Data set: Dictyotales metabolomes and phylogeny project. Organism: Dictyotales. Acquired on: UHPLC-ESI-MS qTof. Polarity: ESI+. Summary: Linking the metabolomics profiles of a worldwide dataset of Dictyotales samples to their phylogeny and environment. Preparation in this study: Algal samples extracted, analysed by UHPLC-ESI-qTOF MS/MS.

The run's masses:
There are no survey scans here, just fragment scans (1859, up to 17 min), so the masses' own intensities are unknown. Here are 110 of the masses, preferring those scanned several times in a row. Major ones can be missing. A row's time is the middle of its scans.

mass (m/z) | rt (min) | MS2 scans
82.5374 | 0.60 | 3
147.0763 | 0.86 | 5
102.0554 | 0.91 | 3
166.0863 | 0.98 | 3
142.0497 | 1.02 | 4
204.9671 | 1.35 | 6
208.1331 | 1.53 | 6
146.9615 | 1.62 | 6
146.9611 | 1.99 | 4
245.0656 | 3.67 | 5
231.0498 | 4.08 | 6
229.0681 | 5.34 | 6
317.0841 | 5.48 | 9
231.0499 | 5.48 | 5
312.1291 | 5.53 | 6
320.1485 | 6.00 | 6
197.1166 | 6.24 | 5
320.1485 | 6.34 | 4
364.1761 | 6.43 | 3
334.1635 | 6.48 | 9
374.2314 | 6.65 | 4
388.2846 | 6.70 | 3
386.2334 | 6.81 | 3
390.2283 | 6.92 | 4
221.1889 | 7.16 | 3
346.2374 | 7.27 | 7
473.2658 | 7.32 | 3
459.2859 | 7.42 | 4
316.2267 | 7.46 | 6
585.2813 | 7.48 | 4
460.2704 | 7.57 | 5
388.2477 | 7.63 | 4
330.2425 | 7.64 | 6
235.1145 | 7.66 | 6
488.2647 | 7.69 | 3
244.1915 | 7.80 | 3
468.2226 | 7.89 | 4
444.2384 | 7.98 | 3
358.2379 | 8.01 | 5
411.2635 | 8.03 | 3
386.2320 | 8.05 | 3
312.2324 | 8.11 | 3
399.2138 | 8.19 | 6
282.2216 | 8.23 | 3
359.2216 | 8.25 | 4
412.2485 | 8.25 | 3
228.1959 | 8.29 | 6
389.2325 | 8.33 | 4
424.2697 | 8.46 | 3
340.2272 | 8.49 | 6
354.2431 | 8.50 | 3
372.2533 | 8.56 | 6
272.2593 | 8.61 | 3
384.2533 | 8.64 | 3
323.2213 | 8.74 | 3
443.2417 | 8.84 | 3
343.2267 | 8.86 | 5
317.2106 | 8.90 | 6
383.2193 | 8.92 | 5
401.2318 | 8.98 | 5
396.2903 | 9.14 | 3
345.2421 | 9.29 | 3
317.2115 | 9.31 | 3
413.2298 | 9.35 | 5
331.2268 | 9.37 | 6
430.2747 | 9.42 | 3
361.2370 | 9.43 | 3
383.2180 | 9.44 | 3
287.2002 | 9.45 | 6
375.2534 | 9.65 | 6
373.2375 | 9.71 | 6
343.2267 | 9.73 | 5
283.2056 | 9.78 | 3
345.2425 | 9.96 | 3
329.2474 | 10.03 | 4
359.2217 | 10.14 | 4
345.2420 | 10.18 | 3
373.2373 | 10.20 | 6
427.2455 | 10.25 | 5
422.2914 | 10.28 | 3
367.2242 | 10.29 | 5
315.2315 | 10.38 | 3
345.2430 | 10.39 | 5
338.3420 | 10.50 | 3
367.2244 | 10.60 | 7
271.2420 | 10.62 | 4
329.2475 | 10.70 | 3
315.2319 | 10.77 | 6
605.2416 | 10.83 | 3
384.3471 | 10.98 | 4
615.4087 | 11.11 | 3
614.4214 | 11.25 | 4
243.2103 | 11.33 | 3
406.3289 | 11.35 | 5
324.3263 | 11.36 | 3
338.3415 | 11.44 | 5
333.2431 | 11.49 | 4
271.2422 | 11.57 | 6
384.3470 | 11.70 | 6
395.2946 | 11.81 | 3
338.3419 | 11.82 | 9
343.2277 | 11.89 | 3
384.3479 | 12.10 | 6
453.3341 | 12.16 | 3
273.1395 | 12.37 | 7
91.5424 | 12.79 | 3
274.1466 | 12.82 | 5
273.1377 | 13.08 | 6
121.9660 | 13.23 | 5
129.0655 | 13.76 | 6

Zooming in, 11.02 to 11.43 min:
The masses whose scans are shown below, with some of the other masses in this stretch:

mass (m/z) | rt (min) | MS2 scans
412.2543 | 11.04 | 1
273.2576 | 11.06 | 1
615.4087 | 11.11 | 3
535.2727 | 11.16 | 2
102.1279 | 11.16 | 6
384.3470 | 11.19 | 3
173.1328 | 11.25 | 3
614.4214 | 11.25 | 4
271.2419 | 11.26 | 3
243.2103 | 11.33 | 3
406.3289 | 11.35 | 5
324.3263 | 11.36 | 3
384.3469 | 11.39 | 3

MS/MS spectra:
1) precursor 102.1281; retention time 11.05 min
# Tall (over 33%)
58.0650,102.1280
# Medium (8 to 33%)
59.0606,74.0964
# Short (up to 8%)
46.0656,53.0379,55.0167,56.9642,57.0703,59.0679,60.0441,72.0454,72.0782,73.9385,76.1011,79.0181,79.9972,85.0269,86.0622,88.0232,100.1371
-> [M+H]+ of C6H15N; best candidate, uncertain: Triethylamine, CCN(CC)CC. Confidence 0.61. Likely class: Organonitrogen compounds. This scan alone may not settle the call.
Ranked candidates for C6H15N [M+H]+: Triethylamine, CCN(CC)CC 0.61 | something else 0.39
Fragment ions: 46.0656 C2H8N+ (loss of C4H8) | 58.0650 C3H8N+ (loss of C3H8) | 74.0964 C4H12N+ (loss of C2H4) | 102.1280 C6H16N+ precursor

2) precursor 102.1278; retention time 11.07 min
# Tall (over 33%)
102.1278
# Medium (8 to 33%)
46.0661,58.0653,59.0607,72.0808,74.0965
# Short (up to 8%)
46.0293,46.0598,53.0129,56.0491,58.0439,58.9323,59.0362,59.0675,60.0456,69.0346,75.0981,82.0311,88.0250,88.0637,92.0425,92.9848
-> [M+H]+ of C6H15N; best candidate, uncertain: Triethylamine, CCN(CC)CC. Confidence 0.58. Likely class: Organonitrogen compounds.
Ranked candidates for C6H15N [M+H]+: Triethylamine, CCN(CC)CC 0.58 | something else 0.42
Fragment ions: 46.0661 C2H8N+ (loss of C4H8) | 58.0653 C3H8N+ (loss of C3H8) | 72.0808 C4H10N+ (loss of C2H6) | 74.0965 C4H12N+ (loss of C2H4) | 102.1278 C6H16N+ precursor

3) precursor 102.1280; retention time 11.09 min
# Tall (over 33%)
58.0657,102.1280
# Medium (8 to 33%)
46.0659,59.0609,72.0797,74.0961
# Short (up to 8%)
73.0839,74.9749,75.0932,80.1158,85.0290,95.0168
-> [M+H]+ of C6H15N, probably Triethylamine, CCN(CC)CC. Confidence 0.82. Likely class: Organonitrogen compounds.
Ranked candidates for C6H15N [M+H]+: Triethylamine, CCN(CC)CC 0.82 | something else 0.18
Fragment ions: 46.0659 C2H8N+ (loss of C4H8) | 58.0657 C3H8N+ (loss of C3H8) | 74.0961 C4H12N+ (loss of C2H4) | 102.1280 C6H16N+ precursor

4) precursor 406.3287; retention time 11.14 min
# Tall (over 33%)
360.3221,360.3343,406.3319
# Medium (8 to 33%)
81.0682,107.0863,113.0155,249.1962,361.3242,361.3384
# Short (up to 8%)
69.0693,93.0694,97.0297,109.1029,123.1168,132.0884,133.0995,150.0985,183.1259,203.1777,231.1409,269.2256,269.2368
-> Ion formula probably C25H44NO3+. This scan alone may not settle the call.

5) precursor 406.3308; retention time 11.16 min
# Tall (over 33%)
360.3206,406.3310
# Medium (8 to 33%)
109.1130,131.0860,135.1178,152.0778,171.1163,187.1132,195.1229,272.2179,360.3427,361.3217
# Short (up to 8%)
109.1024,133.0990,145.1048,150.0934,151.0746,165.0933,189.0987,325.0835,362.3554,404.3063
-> By mass alone: 171.1163 C13H15+, 131.0860 C10H11+. No confident formula. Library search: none.

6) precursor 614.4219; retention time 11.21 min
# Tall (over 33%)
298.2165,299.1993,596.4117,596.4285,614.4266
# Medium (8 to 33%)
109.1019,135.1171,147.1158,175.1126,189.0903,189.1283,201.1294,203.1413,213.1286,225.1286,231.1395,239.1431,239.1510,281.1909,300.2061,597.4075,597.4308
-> Precursor loses H2O to 596.4117. By mass alone: 135.1171 C10H15+, 109.1019 C8H13+. No confident formula. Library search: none.

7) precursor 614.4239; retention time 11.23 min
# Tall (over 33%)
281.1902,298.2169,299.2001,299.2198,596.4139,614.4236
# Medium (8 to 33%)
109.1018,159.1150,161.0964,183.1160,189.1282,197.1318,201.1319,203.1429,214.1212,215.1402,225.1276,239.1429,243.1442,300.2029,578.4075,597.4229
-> Precursor loses H2O to 596.4139. By mass alone: 109.1018 C8H13+. No confident formula. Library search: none.

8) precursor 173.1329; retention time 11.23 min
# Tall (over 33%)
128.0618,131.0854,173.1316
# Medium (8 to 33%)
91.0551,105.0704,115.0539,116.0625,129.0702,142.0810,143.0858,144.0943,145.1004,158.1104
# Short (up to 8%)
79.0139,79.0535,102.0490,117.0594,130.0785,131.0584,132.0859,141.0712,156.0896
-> Ion formula probably C13H17+. Confidence 0.66.
Ranked candidates for C13H16 [M+H]+: 1,1,6-Trimethyl-1,2-dihydronaphthalene, Cc1ccc2c(c1)C=CCC2(C)C 0.23 | 1,1,5-trimethyl-1,2-dihydronaphthalene, Cc1cccc2c1C=CCC2(C)C 0.04 | something else 0.73
Fragment ions: 79.0535 C6H7+ (loss of C7H10) | 91.0551 C7H7+ (loss of C6H10) | 105.0704 C8H9+ (loss of C5H8) | 115.0539 C9H7+ (loss of C4H10) | 116.0625 C9H8+• | 129.0702 C10H9+ (loss of C3H8) | 131.0854 C10H11+ (loss of C3H6) | 143.0858 C11H11+ (loss of C2H6) | 144.0943 C11H12+• | 145.1004 C11H13+ (loss of C2H4) | 173.1316 C13H17+ precursor

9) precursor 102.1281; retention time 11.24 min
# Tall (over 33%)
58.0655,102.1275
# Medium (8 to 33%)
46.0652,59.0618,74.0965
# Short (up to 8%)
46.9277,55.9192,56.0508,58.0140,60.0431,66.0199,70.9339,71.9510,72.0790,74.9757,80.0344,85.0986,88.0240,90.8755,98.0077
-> [M+H]+ of C6H15N; best candidate, uncertain: Triethylamine, CCN(CC)CC. Confidence 0.60. Likely class: Organonitrogen compounds. This scan alone may not settle the call.
Ranked candidates for C6H15N [M+H]+: Triethylamine, CCN(CC)CC 0.60 | something else 0.40
Fragment ions: 46.0652 C2H8N+ (loss of C4H8) | 58.0655 C3H8N+ (loss of C3H8) | 74.0965 C4H12N+ (loss of C2H4) | 102.1275 C6H16N+ precursor

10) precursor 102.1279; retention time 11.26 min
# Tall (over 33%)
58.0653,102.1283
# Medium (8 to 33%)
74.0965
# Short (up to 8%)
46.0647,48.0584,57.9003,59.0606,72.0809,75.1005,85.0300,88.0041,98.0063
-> [M+H]+ of C6H15N, probably Triethylamine, CCN(CC)CC. Confidence 0.82. Likely class: Organonitrogen compounds.
Ranked candidates for C6H15N [M+H]+: Triethylamine, CCN(CC)CC 0.82 | something else 0.18
Fragment ions: 46.0647 C2H8N+ (loss of C4H8) | 58.0653 C3H8N+ (loss of C3H8) | 72.0809 C4H10N+ (loss of C2H6) | 74.0965 C4H12N+ (loss of C2H4) | 102.1283 C6H16N+ precursor

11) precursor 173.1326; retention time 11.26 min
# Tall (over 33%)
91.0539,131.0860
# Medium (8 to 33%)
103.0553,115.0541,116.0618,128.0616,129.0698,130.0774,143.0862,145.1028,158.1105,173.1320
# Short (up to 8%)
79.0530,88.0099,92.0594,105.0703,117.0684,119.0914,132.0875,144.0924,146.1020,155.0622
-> Composition C13H17+; not identified further. Confidence 1.00.
Ranked candidates for C13H18O [M+H-H2O]+: 4-(4-propan-2-ylphenyl)but-3-en-2-ol, CC(O)C=Cc1ccc(C(C)C)cc1 0.06 | 2-(5,6,7,8-tetrahydronaphthalen-2-yl)propan-2-ol, CC(C)(O)c1ccc2c(c1)CCCC2 0.05 | something else 0.89
Fragment ions: 91.0539 C7H7+ (loss of C6H10) | 105.0703 C8H9+ (loss of C5H8) | 115.0541 C9H7+ (loss of C4H10) | 116.0618 C9H8+• | 129.0698 C10H9+ (loss of C3H8) | 131.0860 C10H11+ (loss of C3H6) | 143.0862 C11H11+ (loss of C2H6) | 173.1320 C13H17+ precursor

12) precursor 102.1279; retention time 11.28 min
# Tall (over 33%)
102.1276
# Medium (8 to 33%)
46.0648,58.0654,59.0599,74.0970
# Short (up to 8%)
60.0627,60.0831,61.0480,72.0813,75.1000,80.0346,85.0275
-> [M+H]+ of C6H15N, probably Triethylamine, CCN(CC)CC. Confidence 0.82. Likely class: Organonitrogen compounds.
Ranked candidates for C6H15N [M+H]+: Triethylamine, CCN(CC)CC 0.82 | something else 0.18
Fragment ions: 46.0648 C2H8N+ (loss of C4H8) | 58.0654 C3H8N+ (loss of C3H8) | 72.0813 C4H10N+ (loss of C2H6) | 74.0970 C4H12N+ (loss of C2H4) | 102.1276 C6H16N+ precursor

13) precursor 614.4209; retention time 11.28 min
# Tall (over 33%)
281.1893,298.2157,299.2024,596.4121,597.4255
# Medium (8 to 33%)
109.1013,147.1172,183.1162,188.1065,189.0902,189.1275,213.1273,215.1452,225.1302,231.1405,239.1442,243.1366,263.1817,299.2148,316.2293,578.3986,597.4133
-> Precursor loses H2O to 596.4121, 2 H2O to 578.3986. By mass alone: 147.1172 C11H15+, 109.1013 C8H13+. No confident formula. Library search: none.

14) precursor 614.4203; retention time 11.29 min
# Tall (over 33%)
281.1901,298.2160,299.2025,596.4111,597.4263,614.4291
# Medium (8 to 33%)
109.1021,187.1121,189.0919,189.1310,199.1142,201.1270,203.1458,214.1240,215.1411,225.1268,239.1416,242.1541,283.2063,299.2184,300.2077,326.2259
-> Precursor loses H2O to 596.4111. No confident formula. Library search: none.

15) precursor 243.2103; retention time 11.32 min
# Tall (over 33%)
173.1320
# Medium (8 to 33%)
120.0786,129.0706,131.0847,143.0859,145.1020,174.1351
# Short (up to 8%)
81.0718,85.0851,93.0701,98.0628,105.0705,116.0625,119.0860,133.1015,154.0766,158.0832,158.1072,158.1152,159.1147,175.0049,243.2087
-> Ion formula probably C18H27+. Confidence 0.81.
Fragment ions: 93.0701 C7H9+ | 105.0705 C8H9+ | 119.0860 C9H11+ | 129.0706 C10H9+ | 131.0847 C10H11+ | 133.1015 C10H13+ | 143.0859 C11H11+ | 145.1020 C11H13+ (loss of C7H14) | 173.1320 C13H17+ (loss of C5H10) | 243.2087 C18H27+ precursor

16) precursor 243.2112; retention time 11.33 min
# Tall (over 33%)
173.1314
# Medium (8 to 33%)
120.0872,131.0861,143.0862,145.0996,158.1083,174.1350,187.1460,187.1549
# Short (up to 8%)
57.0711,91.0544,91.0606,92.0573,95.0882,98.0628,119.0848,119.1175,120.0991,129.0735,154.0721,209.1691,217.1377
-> Ion formula probably C18H27+. This scan alone may not settle the call.

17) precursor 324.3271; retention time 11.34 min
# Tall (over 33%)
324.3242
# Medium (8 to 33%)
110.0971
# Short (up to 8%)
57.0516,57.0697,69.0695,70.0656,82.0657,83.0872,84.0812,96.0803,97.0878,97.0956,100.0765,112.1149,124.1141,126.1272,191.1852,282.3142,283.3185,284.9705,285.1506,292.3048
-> Ion formula probably C21H42NO+. This scan alone may not settle the call. Confidence 0.76.
Fragment ions: 57.0697 C4H9+ | 69.0695 C5H9+ | 70.0656 C4H8N+ | 82.0657 C5H8N+ | 84.0812 C5H10N+ | 96.0803 C6H10N+ | 100.0765 C5H10NO+ | 110.0971 C7H12N+ | 126.1272 C8H16N+ | 282.3142 C19H40N+ (loss of C2H2O) | 324.3242 C21H42NO+ precursor

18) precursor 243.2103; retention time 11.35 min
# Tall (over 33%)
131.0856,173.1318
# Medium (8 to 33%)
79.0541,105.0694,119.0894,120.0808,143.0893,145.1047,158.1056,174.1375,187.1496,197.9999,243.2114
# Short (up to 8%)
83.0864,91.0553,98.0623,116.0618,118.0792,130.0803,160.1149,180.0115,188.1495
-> By mass alone: 173.1318 C13H17+, 131.0856 C10H11+, 105.0694 C8H9+, 83.0864 C6H11+, 79.0541 C6H7+. Formula candidates: C18H27+ 0.45. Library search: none.

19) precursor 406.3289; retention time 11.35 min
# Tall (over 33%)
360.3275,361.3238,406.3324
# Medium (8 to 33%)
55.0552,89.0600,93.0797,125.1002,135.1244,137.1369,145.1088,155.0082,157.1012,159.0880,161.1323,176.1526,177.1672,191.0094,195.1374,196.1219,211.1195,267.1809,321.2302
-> Ion formula probably C25H44NO3+. This scan alone may not settle the call.

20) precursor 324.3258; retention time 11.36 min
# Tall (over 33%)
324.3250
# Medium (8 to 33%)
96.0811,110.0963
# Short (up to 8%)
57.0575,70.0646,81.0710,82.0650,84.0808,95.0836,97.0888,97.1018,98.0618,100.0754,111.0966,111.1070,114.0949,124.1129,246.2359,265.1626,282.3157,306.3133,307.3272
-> Ion formula probably C21H42NO+. Confidence 0.65.
Fragment ions: 70.0646 C4H8N+ | 82.0650 C5H8N+ | 84.0808 C5H10N+ | 96.0811 C6H10N+ | 97.1018 C7H13+ | 100.0754 C5H10NO+ | 110.0963 C7H12N+ | 124.1129 C8H14N+ | 282.3157 C19H40N+ (loss of C2H2O) | 324.3250 C21H42NO+ precursor

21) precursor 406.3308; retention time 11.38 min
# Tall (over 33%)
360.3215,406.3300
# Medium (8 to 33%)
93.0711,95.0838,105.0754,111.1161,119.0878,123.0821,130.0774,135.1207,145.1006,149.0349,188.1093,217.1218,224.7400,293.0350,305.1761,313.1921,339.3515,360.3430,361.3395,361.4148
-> Composition C23H45NNaO3+; not identified further. Another ion of the same compound would help confirm this.

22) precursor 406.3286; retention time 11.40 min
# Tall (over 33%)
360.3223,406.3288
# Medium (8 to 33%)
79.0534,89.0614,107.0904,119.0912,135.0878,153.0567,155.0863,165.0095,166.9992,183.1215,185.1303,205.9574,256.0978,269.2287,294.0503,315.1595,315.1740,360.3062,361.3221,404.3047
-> Ion formula probably C25H44NO3+. This scan alone may not settle the call.

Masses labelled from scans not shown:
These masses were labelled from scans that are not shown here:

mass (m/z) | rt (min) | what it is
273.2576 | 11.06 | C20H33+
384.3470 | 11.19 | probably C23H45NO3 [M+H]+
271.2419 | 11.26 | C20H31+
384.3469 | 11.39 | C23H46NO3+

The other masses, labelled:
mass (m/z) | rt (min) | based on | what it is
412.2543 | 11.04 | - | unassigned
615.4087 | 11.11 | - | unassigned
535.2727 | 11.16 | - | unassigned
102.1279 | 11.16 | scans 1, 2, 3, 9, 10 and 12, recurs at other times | likely Triethylamine, C6H15N [M+H]+, usually a lab contaminant (perhaps background, or a peak's tail)
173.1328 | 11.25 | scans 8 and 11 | tentatively C13H17+
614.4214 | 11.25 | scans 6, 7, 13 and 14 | unassigned
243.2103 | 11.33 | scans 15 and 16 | tentatively C18H27+
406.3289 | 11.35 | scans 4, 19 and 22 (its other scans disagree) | tentatively C25H44NO3+
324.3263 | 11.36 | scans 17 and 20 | tentatively C21H42NO+